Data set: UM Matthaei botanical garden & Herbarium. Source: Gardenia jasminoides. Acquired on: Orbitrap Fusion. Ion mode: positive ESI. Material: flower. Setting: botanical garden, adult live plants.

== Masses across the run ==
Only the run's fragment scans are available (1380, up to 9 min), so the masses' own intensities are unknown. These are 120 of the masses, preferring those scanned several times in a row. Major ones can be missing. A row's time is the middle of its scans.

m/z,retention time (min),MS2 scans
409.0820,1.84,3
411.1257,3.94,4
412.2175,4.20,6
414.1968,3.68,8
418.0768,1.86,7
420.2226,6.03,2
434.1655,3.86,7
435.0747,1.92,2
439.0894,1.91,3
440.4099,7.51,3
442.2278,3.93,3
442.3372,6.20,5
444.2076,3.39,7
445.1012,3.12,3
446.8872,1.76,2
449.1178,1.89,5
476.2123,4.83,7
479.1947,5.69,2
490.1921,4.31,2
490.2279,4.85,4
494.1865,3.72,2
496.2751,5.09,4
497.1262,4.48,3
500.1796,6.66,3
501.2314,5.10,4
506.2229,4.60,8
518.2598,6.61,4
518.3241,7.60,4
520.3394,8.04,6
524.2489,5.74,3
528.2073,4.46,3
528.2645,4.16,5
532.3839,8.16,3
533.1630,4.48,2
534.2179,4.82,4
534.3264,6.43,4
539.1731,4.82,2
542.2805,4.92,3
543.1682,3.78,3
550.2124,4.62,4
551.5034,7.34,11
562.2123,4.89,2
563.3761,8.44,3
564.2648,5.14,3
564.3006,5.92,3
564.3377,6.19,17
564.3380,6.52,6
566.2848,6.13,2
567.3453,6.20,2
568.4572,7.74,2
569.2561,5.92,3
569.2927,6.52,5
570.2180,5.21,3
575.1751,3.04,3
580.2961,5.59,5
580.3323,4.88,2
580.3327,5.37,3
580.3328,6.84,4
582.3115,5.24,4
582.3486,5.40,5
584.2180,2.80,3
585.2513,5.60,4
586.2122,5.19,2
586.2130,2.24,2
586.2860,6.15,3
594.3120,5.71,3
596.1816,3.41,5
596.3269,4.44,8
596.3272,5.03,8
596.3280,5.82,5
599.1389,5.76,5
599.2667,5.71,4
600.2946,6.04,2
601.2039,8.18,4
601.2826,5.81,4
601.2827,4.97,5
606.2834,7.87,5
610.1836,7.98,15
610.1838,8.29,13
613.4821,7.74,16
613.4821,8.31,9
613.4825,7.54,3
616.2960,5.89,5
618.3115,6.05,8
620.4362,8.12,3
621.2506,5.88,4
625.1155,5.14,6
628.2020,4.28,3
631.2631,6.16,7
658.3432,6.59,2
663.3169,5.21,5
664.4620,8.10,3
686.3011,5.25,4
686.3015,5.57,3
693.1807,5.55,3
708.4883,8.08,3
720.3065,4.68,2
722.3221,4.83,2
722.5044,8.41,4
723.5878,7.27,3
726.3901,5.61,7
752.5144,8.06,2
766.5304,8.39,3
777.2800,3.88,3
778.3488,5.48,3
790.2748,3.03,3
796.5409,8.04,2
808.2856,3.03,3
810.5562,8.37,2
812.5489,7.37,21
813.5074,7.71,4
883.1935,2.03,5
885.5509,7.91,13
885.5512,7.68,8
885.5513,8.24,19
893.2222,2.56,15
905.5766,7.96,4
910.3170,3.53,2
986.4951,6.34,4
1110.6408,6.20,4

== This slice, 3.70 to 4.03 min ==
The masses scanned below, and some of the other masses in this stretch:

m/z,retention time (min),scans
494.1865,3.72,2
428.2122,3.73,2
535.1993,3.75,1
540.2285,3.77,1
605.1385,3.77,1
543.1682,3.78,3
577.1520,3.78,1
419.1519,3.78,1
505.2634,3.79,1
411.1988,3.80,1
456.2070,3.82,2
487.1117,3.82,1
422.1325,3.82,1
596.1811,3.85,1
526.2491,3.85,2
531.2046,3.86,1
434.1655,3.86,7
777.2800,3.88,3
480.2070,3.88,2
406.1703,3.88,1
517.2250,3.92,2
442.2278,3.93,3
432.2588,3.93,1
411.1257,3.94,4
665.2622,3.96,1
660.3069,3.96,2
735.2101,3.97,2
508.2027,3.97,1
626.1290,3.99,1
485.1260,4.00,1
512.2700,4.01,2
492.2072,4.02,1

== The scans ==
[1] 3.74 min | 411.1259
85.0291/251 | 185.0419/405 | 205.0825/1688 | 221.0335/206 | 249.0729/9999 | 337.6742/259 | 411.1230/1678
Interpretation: Ion C17H24NaO10+, likely [M+Na]+ of C17H24O10; structure open. Confidence 0.87.
Annotated peaks:
m/z 185.0419 C6H10NaO5+
m/z 249.0729 C11H14NaO5+
m/z 411.1230 C17H24NaO10+ (precursor)
Structure candidates for C17H24O10 [M+Na]+, most likely first:
Verbenalin, COC(=O)C1=COC(OC2OC(CO)C(O)C(O)C2O)C2C(C)CC(=O)C12 15%
Geniposide, COC(=O)C1=COC(OC2OC(CO)C(O)C(O)C2O)C2C(CO)=CCC12 9%
something else 76%

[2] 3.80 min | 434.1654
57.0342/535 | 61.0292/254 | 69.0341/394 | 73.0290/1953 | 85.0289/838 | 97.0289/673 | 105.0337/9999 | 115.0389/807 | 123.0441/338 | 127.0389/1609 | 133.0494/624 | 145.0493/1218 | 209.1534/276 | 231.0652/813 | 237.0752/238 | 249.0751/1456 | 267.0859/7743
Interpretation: Ion C18H28NO11+, likely [M+NH4]+ of C18H24O11; structure open. Confidence 1.00.
Annotated peaks:
m/z 57.0342 C3H5O+
m/z 73.0290 C3H5O2+
m/z 85.0289 C4H5O2+
m/z 97.0289 C5H5O2+
m/z 105.0337 C7H5O+
m/z 115.0389 C5H7O3+
m/z 127.0389 C6H7O3+
m/z 133.0494 C5H9O4+
m/z 145.0493 C6H9O4+
m/z 231.0652 C13H11O4+
m/z 267.0859 C13H15O6+
Structure candidates for C18H24O11 [M+NH4]+, most likely first:
O=C(OC1OC(COC2OCC(O)C(O)C2O)C(O)C(O)C1O)c1ccccc1 10%
something else 90%

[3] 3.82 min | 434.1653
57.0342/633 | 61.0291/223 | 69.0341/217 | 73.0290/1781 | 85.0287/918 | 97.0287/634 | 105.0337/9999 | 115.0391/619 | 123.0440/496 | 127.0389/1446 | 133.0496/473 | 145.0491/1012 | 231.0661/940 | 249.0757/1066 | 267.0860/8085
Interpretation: Ion C18H28NO11+, likely [M+NH4]+ of C18H24O11; structure open. Confidence 1.00.
Annotated peaks:
m/z 57.0342 C3H5O+
m/z 73.0290 C3H5O2+
m/z 85.0287 C4H5O2+
m/z 97.0287 C5H5O2+
m/z 105.0337 C7H5O+
m/z 115.0391 C5H7O3+
m/z 123.0440 C7H7O2+
m/z 127.0389 C6H7O3+
m/z 133.0496 C5H9O4+
m/z 145.0491 C6H9O4+
m/z 231.0661 C13H11O4+
m/z 267.0860 C13H15O6+
Structure candidates for C18H24O11 [M+NH4]+, most likely first:
O=C(OC1OC(COC2OCC(O)C(O)C2O)C(O)C(O)C1O)c1ccccc1 10%
something else 90%

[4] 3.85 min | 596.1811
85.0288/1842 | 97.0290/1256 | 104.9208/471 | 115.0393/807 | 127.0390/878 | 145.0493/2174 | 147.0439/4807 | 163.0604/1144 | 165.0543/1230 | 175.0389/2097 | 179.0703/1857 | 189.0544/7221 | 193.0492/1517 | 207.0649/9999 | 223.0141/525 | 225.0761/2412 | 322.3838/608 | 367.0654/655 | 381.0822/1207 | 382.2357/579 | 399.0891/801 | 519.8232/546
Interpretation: Ion C23H34NO17+, likely [M+NH4]+ of C23H30O17; structure open. Confidence 0.97. Class: Prenol lipids.
Annotated peaks:
m/z 85.0288 C4H5O2+
m/z 97.0290 C5H5O2+
m/z 115.0393 C5H7O3+
m/z 127.0390 C6H7O3+
m/z 145.0493 C6H9O4+
m/z 147.0439 C9H7O2+
m/z 163.0604 C6H11O5+
m/z 165.0543 C9H9O3+
m/z 175.0389 C10H7O3+
m/z 179.0703 C10H11O3+
m/z 189.0544 C11H9O3+
m/z 193.0492 C10H9O4+
m/z 207.0649 C11H11O4+
m/z 225.0761 C11H13O5+

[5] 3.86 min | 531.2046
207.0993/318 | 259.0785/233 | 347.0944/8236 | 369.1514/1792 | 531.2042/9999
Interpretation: Ion C22H36NaO13+, likely [M+Na]+ of C22H36O13; structure open. Confidence 0.97.
Annotated peaks:
m/z 347.0944 C12H20NaO10+
m/z 369.1514 C16H26NaO8+
m/z 531.2042 C22H36NaO13+ (precursor)

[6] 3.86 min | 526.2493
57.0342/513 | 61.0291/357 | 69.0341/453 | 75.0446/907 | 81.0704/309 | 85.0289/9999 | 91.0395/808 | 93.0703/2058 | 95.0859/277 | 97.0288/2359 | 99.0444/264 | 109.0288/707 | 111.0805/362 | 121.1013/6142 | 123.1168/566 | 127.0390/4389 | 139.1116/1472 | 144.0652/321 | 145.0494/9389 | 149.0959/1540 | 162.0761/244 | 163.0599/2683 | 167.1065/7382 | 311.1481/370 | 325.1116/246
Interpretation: Appears at about the same time as scan 5, and the two masses fit one molecule, C22H36O13, as [M+Na]+ there and [M+NH4]+ here. That would make the ion C22H40NO13+.
Annotated peaks:
m/z 57.0342 C3H5O+
m/z 69.0341 C4H5O+
m/z 75.0446 C3H7O2+
m/z 85.0289 C4H5O2+
m/z 91.0395 C3H7O3+
m/z 93.0703 C7H9+
m/z 97.0288 C5H5O2+
m/z 109.0288 C6H5O2+
m/z 121.1013 C9H13+
m/z 123.1168 C9H15+
m/z 127.0390 C6H7O3+
m/z 139.1116 C9H15O+
m/z 145.0494 C6H9O4+
m/z 149.0959 C10H13O+
m/z 163.0599 C6H11O5+
m/z 167.1065 C10H15O2+

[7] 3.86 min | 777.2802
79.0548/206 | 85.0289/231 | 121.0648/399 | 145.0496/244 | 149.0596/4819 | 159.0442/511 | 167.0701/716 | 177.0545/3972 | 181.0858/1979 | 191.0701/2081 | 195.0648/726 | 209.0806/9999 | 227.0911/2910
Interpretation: Ion formula C34H49O20+; adduct and structure open. Confidence 0.98.
Annotated peaks:
m/z 149.0596 C9H9O2+
m/z 159.0442 C10H7O2+
m/z 167.0701 C9H11O3+
m/z 177.0545 C10H9O3+
m/z 181.0858 C10H13O3+
m/z 191.0701 C11H11O3+
m/z 195.0648 C10H11O4+
m/z 209.0806 C11H13O4+
m/z 227.0911 C11H15O5+
Structure candidates for C17H24O10 [2M+H]+, most likely first:
Verbenalin, COC(=O)C1=COC(OC2OC(CO)C(O)C(O)C2O)C2C(C)CC(=O)C12 14%
COC(=O)C1=COC(OC2OC(CO)C(O)C(O)C2O)C2=C(CO)CCC12 12%
COC(=O)C1=COC(OC2OC(CO)C(O)C(O)C2O)C2=C(C)C(O)CC12 4%
something else 70%

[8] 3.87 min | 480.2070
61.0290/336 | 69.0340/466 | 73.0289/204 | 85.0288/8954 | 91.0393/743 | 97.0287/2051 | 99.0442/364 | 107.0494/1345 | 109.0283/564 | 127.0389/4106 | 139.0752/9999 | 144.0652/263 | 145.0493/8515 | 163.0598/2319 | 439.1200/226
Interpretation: Ion C20H34NO12+, likely [M+NH4]+ of C20H30O12; structure open. Confidence 1.00.
Annotated peaks:
m/z 69.0340 C4H5O+
m/z 85.0288 C4H5O2+
m/z 91.0393 C3H7O3+
m/z 97.0287 C5H5O2+
m/z 107.0494 C7H7O+
m/z 109.0283 C6H5O2+
m/z 127.0389 C6H7O3+
m/z 139.0752 C8H11O2+
m/z 145.0493 C6H9O4+
m/z 163.0598 C6H11O5+
Structure candidates for C20H30O12 [M+NH4]+, most likely first:
COc1cc(C)ccc1OC1OC(COC2OC(CO)C(O)C(O)C2O)C(O)C(O)C1O (in silico) 16%
Cc1cc(OC2OC(CO)C(O)C(O)C2O)c(OC2OC(CO)C(O)C(O)C2O)cc1C 3%
something else 81%

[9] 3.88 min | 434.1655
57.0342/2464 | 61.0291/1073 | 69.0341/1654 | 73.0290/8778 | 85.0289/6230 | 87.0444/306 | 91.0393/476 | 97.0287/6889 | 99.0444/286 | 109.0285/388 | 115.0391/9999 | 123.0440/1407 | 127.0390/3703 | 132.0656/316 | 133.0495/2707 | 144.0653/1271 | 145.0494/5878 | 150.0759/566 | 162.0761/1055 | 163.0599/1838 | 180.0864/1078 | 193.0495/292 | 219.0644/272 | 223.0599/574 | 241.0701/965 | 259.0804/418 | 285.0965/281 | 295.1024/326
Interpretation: Ion C18H28NO11+, likely [M+NH4]+ of C18H24O11; structure open. Confidence 1.00.
Annotated peaks:
m/z 57.0342 C3H5O+
m/z 61.0291 C2H5O2+
m/z 69.0341 C4H5O+
m/z 73.0290 C3H5O2+
m/z 85.0289 C4H5O2+
m/z 91.0393 C3H7O3+
m/z 97.0287 C5H5O2+
m/z 115.0391 C5H7O3+
m/z 123.0440 C7H7O2+
m/z 127.0390 C6H7O3+
m/z 133.0495 C5H9O4+
m/z 145.0494 C6H9O4+
m/z 150.0759 C5H12NO4+
m/z 162.0761 C6H12NO4+
m/z 163.0599 C6H11O5+
m/z 180.0864 C6H14NO5+
m/z 223.0599 C11H11O5+
m/z 241.0701 C11H13O6+
m/z 259.0804 C11H15O7+
Structure candidates for C18H24O11 [M+NH4]+, most likely first:
O=C(OC1OC(COC2OCC(O)C(O)C2O)C(O)C(O)C1O)c1ccccc1 49%
Paeonicluside, O=Cc1ccccc1OC1OC(COC2OCC(O)C(O)C2O)C(O)C(O)C1O 7%
something else 44%

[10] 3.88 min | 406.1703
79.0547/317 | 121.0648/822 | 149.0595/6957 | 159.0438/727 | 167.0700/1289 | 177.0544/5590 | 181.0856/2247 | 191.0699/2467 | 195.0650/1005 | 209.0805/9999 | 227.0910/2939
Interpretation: Comes out with scan 1, and together they fit one molecule, C17H24O10, as [M+Na]+ there and [M+NH4]+ here. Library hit: Geniposide; C17H24O10; [M+NH4]+; COC(=O)C1=COC(OC2OC(CO)C(O)C(O)C2O)C2C(CO)=CCC12. Stereochemistry is not determined.
Annotated peaks:
m/z 149.0595 C9H9O2+
m/z 159.0438 C10H7O2+
m/z 167.0700 C9H11O3+
m/z 177.0544 C10H9O3+
m/z 181.0856 C10H13O3+
m/z 191.0699 C11H11O3+
m/z 195.0650 C10H11O4+
m/z 209.0805 C11H13O4+
m/z 227.0910 C11H15O5+

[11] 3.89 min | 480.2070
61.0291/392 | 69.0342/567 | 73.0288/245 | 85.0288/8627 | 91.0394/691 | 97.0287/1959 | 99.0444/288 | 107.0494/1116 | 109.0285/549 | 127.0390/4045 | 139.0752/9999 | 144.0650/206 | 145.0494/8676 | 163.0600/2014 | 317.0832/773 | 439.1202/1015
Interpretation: Ion C20H34NO12+, likely [M+NH4]+ of C20H30O12; structure open. Confidence 1.00.
Annotated peaks:
m/z 69.0342 C4H5O+
m/z 85.0288 C4H5O2+
m/z 91.0394 C3H7O3+
m/z 97.0287 C5H5O2+
m/z 107.0494 C7H7O+
m/z 109.0285 C6H5O2+
m/z 127.0390 C6H7O3+
m/z 139.0752 C8H11O2+
m/z 145.0494 C6H9O4+
m/z 163.0600 C6H11O5+
Structure candidates for C20H30O12 [M+NH4]+, most likely first:
COc1cc(C)ccc1OC1OC(COC2OC(CO)C(O)C(O)C2O)C(O)C(O)C1O (in silico) 16%
Cc1cc(OC2OC(CO)C(O)C(O)C2O)c(OC2OC(CO)C(O)C(O)C2O)cc1C 3%
something else 81%

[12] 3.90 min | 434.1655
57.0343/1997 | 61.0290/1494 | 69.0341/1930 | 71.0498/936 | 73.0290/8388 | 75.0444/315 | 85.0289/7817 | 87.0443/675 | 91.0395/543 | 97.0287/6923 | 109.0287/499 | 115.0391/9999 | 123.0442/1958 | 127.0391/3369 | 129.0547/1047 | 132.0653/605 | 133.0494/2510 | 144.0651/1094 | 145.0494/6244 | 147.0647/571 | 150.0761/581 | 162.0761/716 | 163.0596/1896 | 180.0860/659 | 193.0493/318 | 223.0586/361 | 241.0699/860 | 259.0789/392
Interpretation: Ion C18H28NO11+, likely [M+NH4]+ of C18H24O11; structure open. Confidence 1.00.
Annotated peaks:
m/z 57.0343 C3H5O+
m/z 61.0290 C2H5O2+
m/z 69.0341 C4H5O+
m/z 71.0498 C4H7O+
m/z 73.0290 C3H5O2+
m/z 85.0289 C4H5O2+
m/z 87.0443 C4H7O2+
m/z 91.0395 C3H7O3+
m/z 97.0287 C5H5O2+
m/z 109.0287 C6H5O2+
m/z 115.0391 C5H7O3+
m/z 123.0442 C7H7O2+
m/z 127.0391 C6H7O3+
m/z 129.0547 C6H9O3+
m/z 133.0494 C5H9O4+
m/z 145.0494 C6H9O4+
m/z 147.0647 C6H11O4+
m/z 150.0761 C5H12NO4+
m/z 162.0761 C6H12NO4+
m/z 163.0596 C6H11O5+
m/z 180.0860 C6H14NO5+
m/z 241.0699 C11H13O6+
Structure candidates for C18H24O11 [M+NH4]+, most likely first:
O=C(OC1OC(COC2OCC(O)C(O)C2O)C(O)C(O)C1O)c1ccccc1 49%
Paeonicluside, O=Cc1ccccc1OC1OC(COC2OCC(O)C(O)C2O)C(O)C(O)C1O 7%
something else 44%

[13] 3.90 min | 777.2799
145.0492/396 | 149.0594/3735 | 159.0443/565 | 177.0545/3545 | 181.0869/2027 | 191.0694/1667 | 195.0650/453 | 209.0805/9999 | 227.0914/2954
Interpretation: Appears at about the same time as scan 10, and the two masses fit one molecule, C17H24O10, as [M+NH4]+ there and [2M+H]+ here. So this ion is probably C34H49O20+.
Annotated peaks:
m/z 149.0594 C9H9O2+
m/z 159.0443 C10H7O2+
m/z 177.0545 C10H9O3+
m/z 181.0869 C10H13O3+
m/z 191.0694 C11H11O3+
m/z 195.0650 C10H11O4+
m/z 209.0805 C11H13O4+
m/z 227.0914 C11H15O5+
Structure candidates for C17H24O10 [2M+H]+, most likely first:
Verbenalin, COC(=O)C1=COC(OC2OC(CO)C(O)C(O)C2O)C2C(C)CC(=O)C12 14%
COC(=O)C1=COC(OC2OC(CO)C(O)C(O)C2O)C2=C(CO)CCC12 12%
COC(=O)C1=COC(OC2OC(CO)C(O)C(O)C2O)C2=C(C)C(O)CC12 4%
something else 70%

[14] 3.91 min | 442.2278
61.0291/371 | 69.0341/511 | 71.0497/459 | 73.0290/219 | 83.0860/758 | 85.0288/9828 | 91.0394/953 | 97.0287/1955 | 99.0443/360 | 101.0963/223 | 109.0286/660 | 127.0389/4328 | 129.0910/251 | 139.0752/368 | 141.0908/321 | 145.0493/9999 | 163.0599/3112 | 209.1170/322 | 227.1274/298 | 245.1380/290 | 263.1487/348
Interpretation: Ion C18H36NO11+, likely [M+NH4]+ of C18H32O11; structure open. Confidence 0.99.
Annotated peaks:
m/z 69.0341 C4H5O+
m/z 71.0497 C4H7O+
m/z 83.0860 C6H11+
m/z 85.0288 C4H5O2+
m/z 91.0394 C3H7O3+
m/z 97.0287 C5H5O2+
m/z 109.0286 C6H5O2+
m/z 127.0389 C6H7O3+
m/z 145.0493 C6H9O4+
m/z 163.0599 C6H11O5+

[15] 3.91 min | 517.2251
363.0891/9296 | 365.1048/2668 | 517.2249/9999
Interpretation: Ion C22H38NaO12+, likely [M+Na]+ of C22H38O12; structure open. Confidence 0.99.
Annotated peaks:
m/z 363.0891 C12H20NaO11+
m/z 365.1048 C12H22NaO11+
m/z 517.2249 C22H38NaO12+ (precursor)

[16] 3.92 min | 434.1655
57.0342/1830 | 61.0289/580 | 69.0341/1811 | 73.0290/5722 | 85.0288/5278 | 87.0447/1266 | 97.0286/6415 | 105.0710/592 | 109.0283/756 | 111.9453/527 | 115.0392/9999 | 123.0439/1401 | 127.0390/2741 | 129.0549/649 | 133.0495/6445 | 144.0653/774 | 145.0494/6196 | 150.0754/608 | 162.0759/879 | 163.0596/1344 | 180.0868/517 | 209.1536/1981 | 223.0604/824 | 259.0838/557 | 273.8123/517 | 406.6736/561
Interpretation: Ion C18H28NO11+, likely [M+NH4]+ of C18H24O11; structure open. Confidence 0.99.
Annotated peaks:
m/z 57.0342 C3H5O+
m/z 61.0289 C2H5O2+
m/z 69.0341 C4H5O+
m/z 73.0290 C3H5O2+
m/z 85.0288 C4H5O2+
m/z 87.0447 C4H7O2+
m/z 97.0286 C5H5O2+
m/z 109.0283 C6H5O2+
m/z 115.0392 C5H7O3+
m/z 123.0439 C7H7O2+
m/z 127.0390 C6H7O3+
m/z 129.0549 C6H9O3+
m/z 133.0495 C5H9O4+
m/z 145.0494 C6H9O4+
m/z 150.0754 C5H12NO4+
m/z 162.0759 C6H12NO4+
m/z 163.0596 C6H11O5+
m/z 180.0868 C6H14NO5+
m/z 209.1536 C13H21O2+
m/z 223.0604 C11H11O5+
Structure candidates for C18H24O11 [M+NH4]+, most likely first:
O=C(OC1OC(COC2OCC(O)C(O)C2O)C(O)C(O)C1O)c1ccccc1 49%
Paeonicluside, O=Cc1ccccc1OC1OC(COC2OCC(O)C(O)C2O)C(O)C(O)C1O 7%
something else 44%

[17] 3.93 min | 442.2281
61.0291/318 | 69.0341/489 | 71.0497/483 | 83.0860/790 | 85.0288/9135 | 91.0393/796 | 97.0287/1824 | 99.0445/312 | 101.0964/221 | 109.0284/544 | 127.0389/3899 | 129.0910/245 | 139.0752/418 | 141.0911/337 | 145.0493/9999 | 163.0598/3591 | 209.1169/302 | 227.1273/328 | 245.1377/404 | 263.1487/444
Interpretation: Ion C18H36NO11+, likely [M+NH4]+ of C18H32O11; structure open. Confidence 0.99.
Annotated peaks:
m/z 69.0341 C4H5O+
m/z 71.0497 C4H7O+
m/z 83.0860 C6H11+
m/z 85.0288 C4H5O2+
m/z 91.0393 C3H7O3+
m/z 97.0287 C5H5O2+
m/z 109.0284 C6H5O2+
m/z 127.0389 C6H7O3+
m/z 139.0752 C8H11O2+
m/z 145.0493 C6H9O4+
m/z 163.0598 C6H11O5+
m/z 245.1377 C12H21O5+
m/z 263.1487 C12H23O6+

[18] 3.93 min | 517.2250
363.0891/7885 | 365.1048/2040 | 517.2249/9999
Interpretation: Ion C22H38NaO12+, likely [M+Na]+ of C22H38O12; structure open. Confidence 0.99.
Annotated peaks:
m/z 363.0891 C12H20NaO11+
m/z 365.1048 C12H22NaO11+
m/z 517.2249 C22H38NaO12+ (precursor)

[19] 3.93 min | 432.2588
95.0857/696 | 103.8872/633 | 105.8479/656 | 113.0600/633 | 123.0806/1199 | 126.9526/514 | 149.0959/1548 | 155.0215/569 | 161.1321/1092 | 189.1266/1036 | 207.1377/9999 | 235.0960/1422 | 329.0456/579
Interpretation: Ion C21H38NO8+, likely [M+NH4]+ of C21H34O8; structure open. Confidence 0.90.
Annotated peaks:
m/z 95.0857 C7H11+
m/z 113.0600 C6H9O2+
m/z 123.0806 C8H11O+
m/z 149.0959 C10H13O+
m/z 161.1321 C12H17+
m/z 189.1266 C13H17O+
m/z 207.1377 C13H19O2+
m/z 235.0960 C13H15O4+

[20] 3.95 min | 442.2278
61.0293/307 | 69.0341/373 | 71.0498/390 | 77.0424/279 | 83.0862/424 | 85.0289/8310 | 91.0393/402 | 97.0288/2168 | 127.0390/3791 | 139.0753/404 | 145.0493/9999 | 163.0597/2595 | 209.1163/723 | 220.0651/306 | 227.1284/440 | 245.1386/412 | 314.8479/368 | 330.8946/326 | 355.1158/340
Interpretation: Ion C18H36NO11+, likely [M+NH4]+ of C18H32O11; structure open. Confidence 0.98.
Annotated peaks:
m/z 83.0862 C6H11+
m/z 85.0289 C4H5O2+
m/z 91.0393 C3H7O3+
m/z 97.0288 C5H5O2+
m/z 127.0390 C6H7O3+
m/z 139.0753 C8H11O2+
m/z 145.0493 C6H9O4+
m/z 163.0597 C6H11O5+
m/z 209.1163 C12H17O3+
m/z 227.1284 C12H19O4+
m/z 245.1386 C12H21O5+

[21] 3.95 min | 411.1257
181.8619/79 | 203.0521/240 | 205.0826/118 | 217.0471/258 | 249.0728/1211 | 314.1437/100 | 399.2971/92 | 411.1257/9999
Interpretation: Elutes with scan 10, and the two masses fit one molecule, C17H24O10, as [M+NH4]+ there and [M+Na]+ here. So this ion is probably C17H24NaO10+.
Annotated peaks:
m/z 203.0521 C6H12NaO6+
m/z 205.0826 C10H14NaO3+
m/z 217.0471 C10H10NaO4+
m/z 249.0728 C11H14NaO5+
m/z 411.1257 C17H24NaO10+ (precursor)
Structure candidates for C17H24O10 [M+Na]+, most likely first:
Verbenalin, COC(=O)C1=COC(OC2OC(CO)C(O)C(O)C2O)C2C(C)CC(=O)C12 16%
Geniposide, COC(=O)C1=COC(OC2OC(CO)C(O)C(O)C2O)C2C(CO)=CCC12 13%
COCC1=COC(OC2OC(CO)C(O)C(O)C2O)C2C1C(=O)C1OC12C 8%
Dehydrologanin, COC(=O)C1=COC(OC2OC(CO)C(O)C(O)C2O)C2C(C)C(=O)CC12 6%
something else 57%

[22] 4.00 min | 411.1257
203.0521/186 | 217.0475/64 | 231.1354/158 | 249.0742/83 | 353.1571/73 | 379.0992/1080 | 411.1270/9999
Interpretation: Elutes with scan 10, and the two masses fit one molecule, C17H24O10, as [M+NH4]+ there and [M+Na]+ here. The ion is then C17H24NaO10+.
Annotated peaks:
m/z 203.0521 C6H12NaO6+
m/z 217.0475 C10H10NaO4+
m/z 231.1354 C13H20NaO2+
m/z 249.0742 C11H14NaO5+
m/z 379.0992 C16H20NaO9+
m/z 411.1270 C17H24NaO10+ (precursor)

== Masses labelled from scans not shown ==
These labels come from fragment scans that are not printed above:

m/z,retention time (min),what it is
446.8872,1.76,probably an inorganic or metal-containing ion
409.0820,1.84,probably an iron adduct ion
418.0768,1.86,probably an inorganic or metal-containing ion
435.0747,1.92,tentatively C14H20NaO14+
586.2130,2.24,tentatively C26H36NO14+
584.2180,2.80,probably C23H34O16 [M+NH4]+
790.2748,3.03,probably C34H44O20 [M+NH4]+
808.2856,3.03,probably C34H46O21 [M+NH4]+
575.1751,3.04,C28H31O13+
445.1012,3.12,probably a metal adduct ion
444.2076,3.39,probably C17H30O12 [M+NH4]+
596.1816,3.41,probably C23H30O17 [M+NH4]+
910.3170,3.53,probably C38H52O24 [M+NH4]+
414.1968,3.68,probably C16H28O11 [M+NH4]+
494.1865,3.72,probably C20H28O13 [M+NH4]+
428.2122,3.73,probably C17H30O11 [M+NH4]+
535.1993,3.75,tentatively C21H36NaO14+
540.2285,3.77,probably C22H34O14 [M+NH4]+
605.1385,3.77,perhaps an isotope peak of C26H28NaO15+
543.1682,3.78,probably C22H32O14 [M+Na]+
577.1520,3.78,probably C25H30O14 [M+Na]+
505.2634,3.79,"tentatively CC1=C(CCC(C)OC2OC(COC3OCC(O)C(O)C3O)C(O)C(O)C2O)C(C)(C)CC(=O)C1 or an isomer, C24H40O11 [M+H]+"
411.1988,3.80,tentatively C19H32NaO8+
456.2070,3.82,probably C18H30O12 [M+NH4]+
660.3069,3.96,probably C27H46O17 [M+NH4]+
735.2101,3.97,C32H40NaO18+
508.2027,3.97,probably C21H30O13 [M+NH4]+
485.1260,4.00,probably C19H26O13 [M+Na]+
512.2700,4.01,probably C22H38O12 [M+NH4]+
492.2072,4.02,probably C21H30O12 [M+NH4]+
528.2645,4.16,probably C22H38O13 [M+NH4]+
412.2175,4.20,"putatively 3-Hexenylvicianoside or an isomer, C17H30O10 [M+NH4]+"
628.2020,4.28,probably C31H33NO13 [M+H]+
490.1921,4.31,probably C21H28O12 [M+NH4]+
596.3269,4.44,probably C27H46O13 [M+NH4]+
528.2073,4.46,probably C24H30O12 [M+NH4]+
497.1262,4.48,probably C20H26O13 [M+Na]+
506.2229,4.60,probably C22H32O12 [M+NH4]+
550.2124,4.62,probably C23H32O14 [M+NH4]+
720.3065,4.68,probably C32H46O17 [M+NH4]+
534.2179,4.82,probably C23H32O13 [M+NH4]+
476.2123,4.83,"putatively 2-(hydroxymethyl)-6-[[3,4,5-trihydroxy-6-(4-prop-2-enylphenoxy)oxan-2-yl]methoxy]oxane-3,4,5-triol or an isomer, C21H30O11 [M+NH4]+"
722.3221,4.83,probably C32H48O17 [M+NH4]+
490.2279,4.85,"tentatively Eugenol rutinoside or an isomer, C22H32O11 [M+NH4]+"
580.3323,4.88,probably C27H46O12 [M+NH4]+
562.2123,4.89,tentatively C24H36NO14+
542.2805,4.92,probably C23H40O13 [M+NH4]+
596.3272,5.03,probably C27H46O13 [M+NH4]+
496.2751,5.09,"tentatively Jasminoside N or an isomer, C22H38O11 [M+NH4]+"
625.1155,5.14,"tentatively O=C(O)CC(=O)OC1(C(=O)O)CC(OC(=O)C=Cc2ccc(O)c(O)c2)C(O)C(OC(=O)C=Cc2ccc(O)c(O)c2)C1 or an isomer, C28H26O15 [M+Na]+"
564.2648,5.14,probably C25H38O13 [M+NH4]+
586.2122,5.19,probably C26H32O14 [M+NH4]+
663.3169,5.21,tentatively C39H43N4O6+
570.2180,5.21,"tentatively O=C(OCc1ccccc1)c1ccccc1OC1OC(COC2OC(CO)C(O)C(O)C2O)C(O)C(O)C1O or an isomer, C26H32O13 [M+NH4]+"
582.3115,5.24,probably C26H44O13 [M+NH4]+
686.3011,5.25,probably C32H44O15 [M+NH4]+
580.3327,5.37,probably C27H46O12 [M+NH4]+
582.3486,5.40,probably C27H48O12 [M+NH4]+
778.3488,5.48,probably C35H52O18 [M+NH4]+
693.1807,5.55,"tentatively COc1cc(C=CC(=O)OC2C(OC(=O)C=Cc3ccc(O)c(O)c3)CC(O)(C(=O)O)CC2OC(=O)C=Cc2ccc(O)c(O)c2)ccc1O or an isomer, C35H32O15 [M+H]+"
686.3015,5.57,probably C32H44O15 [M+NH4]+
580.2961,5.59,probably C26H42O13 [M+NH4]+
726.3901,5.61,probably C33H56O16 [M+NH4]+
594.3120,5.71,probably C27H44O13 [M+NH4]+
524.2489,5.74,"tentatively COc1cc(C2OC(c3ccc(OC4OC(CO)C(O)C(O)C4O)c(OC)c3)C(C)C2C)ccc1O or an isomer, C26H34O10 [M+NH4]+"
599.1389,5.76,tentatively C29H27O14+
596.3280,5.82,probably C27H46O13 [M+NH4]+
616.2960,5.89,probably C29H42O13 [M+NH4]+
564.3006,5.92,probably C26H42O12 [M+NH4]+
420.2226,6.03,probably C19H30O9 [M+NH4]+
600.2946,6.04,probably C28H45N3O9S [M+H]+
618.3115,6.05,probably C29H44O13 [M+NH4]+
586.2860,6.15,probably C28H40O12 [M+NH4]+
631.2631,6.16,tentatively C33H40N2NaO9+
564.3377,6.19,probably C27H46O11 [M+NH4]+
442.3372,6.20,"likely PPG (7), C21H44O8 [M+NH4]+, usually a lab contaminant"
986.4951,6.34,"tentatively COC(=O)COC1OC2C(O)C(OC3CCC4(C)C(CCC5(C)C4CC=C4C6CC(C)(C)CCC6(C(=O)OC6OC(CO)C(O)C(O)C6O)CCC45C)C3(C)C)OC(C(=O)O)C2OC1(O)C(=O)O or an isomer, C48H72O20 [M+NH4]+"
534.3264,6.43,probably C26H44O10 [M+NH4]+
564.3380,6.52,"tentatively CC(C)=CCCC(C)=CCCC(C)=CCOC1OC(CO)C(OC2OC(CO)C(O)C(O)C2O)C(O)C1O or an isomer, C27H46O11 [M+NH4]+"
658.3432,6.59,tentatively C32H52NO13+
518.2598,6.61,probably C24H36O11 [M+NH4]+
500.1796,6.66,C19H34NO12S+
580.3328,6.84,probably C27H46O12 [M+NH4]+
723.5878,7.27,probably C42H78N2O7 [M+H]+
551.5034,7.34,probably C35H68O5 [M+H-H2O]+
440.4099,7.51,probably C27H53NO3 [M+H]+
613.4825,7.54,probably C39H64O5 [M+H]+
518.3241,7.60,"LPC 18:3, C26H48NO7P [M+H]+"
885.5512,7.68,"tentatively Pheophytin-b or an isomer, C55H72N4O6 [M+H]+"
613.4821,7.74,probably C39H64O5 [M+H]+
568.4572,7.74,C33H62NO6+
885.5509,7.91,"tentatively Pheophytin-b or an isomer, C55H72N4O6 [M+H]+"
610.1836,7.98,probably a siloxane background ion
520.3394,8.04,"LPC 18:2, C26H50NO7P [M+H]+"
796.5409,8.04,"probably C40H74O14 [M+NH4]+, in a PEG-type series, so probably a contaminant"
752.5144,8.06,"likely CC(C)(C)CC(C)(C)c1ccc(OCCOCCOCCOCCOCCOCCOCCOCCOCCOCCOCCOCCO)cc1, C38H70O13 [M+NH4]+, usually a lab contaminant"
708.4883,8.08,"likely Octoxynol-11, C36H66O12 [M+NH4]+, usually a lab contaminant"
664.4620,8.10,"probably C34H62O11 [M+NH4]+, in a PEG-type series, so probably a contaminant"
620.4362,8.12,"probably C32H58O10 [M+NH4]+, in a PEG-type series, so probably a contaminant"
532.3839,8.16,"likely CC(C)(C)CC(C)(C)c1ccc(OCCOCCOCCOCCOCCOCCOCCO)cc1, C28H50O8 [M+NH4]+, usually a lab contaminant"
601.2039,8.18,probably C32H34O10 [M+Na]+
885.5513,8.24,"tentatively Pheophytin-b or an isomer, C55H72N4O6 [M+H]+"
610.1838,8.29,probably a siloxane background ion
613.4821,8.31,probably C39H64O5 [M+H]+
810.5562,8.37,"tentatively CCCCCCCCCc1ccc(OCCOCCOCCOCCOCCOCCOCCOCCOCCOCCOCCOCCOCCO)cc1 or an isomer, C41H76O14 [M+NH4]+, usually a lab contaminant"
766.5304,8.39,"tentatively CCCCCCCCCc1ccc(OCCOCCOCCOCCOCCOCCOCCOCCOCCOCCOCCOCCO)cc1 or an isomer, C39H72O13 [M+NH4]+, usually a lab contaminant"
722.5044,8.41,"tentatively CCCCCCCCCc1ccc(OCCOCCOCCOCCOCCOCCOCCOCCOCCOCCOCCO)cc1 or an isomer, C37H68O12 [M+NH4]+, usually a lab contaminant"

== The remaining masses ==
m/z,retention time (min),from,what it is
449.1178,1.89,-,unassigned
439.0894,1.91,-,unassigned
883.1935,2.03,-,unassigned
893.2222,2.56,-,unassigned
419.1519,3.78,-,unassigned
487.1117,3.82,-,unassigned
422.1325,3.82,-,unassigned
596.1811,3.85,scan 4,probably C23H30O17 [M+NH4]+
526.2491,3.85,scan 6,probably C22H36O13 [M+NH4]+
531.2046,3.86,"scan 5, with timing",probably [M+Na]+ of the molecule that gives 526.2491 (C22H36O13)
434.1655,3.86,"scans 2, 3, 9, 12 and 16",probably C18H24O11 [M+NH4]+
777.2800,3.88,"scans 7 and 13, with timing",probably [2M+H]+ of the molecule that gives 406.1703 (putatively Geniposide or an isomer)
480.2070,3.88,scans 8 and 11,probably C20H30O12 [M+NH4]+
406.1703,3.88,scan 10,"putatively Geniposide or an isomer, C17H24O10 [M+NH4]+"
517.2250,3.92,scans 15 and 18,probably C22H38O12 [M+Na]+
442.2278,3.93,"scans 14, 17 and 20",probably C18H32O11 [M+NH4]+
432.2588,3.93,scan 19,probably C21H34O8 [M+NH4]+
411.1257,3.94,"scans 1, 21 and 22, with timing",probably [M+Na]+ of the molecule that gives 406.1703 (putatively Geniposide or an isomer)
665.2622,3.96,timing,probably [M+Na]+ of the molecule that gives 660.3069 (C27H46O17)
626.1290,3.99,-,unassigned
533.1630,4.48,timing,probably [M+Na]+ of the molecule that gives 528.2073 (C24H30O12)
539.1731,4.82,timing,probably [M+Na]+ of the molecule that gives 534.2179 (C23H32O13)
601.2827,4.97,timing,probably [M+Na]+ of the molecule that gives 596.3272 (C27H46O13)
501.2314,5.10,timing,probably [M+Na]+ of the molecule that gives 496.2751 (tentatively Jasminoside N or an isomer)
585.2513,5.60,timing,probably [M+Na]+ of the molecule that gives 580.2961 (C26H42O13)
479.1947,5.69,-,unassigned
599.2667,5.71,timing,probably [M+Na]+ of the molecule that gives 594.3120 (C27H44O13)
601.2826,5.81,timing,probably [M+Na]+ of the molecule that gives 596.3280 (C27H46O13)
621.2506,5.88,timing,probably [M+Na]+ of the molecule that gives 616.2960 (C29H42O13)
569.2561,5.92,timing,probably [M+Na]+ of the molecule that gives 564.3006 (C26H42O12)
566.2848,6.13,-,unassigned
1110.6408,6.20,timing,probably [2M+NH4]+ of the molecule that gives 564.3377 (C27H46O11)
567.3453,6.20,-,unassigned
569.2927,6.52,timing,probably [M+Na]+ of the molecule that gives 564.3380 (C27H46O11)
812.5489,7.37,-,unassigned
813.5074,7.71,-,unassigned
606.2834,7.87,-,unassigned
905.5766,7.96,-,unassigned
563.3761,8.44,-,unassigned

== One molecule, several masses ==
- At 3.85 min, 2 masses probably come from one molecule, C22H36O13: 526.2491 [M+NH4]+ and 531.2046 [M+Na]+.
- At 3.88 min, 3 masses probably come from one molecule, putatively Geniposide or an isomer (C17H24O10): 406.1703 [M+NH4]+, 411.1257 [M+Na]+ and 777.2800 [2M+H]+.
- At 3.96 min, 2 masses probably come from one molecule, C27H46O17: 660.3069 [M+NH4]+ and 665.2622 [M+Na]+.
- At 4.46 min, 2 masses probably come from one molecule, C24H30O12: 528.2073 [M+NH4]+ and 533.1630 [M+Na]+.
- At 4.82 min, 2 masses probably come from one molecule, C23H32O13: 534.2179 [M+NH4]+ and 539.1731 [M+Na]+.
- At 5.03 min, 2 masses probably come from one molecule, C27H46O13: 596.3272 [M+NH4]+ and 601.2827 [M+Na]+.
- At 5.09 min, 2 masses probably come from one molecule, tentatively Jasminoside N or an isomer (C22H38O11): 496.2751 [M+NH4]+ and 501.2314 [M+Na]+.
- At 5.59 min, 2 masses probably come from one molecule, C26H42O13: 580.2961 [M+NH4]+ and 585.2513 [M+Na]+.
- At 5.71 min, 2 masses probably come from one molecule, C27H44O13: 594.3120 [M+NH4]+ and 599.2667 [M+Na]+.
- At 5.82 min, 2 masses probably come from one molecule, C27H46O13: 596.3280 [M+NH4]+ and 601.2826 [M+Na]+.
- At 5.89 min, 2 masses probably come from one molecule, C29H42O13: 616.2960 [M+NH4]+ and 621.2506 [M+Na]+.
- At 5.92 min, 2 masses probably come from one molecule, C26H42O12: 564.3006 [M+NH4]+ and 569.2561 [M+Na]+.
- At 6.19 min, 2 masses probably come from one molecule, C27H46O11: 564.3377 [M+NH4]+ and 1110.6408 [2M+NH4]+.
- At 6.52 min, 2 masses probably come from one molecule, tentatively CC(C)=CCCC(C)=CCCC(C)=CCOC1OC(CO)C(OC2OC(CO)C(O)C(O)C2O)C(O)C1O or an isomer (C27H46O11): 564.3380 [M+NH4]+ and 569.2927 [M+Na]+.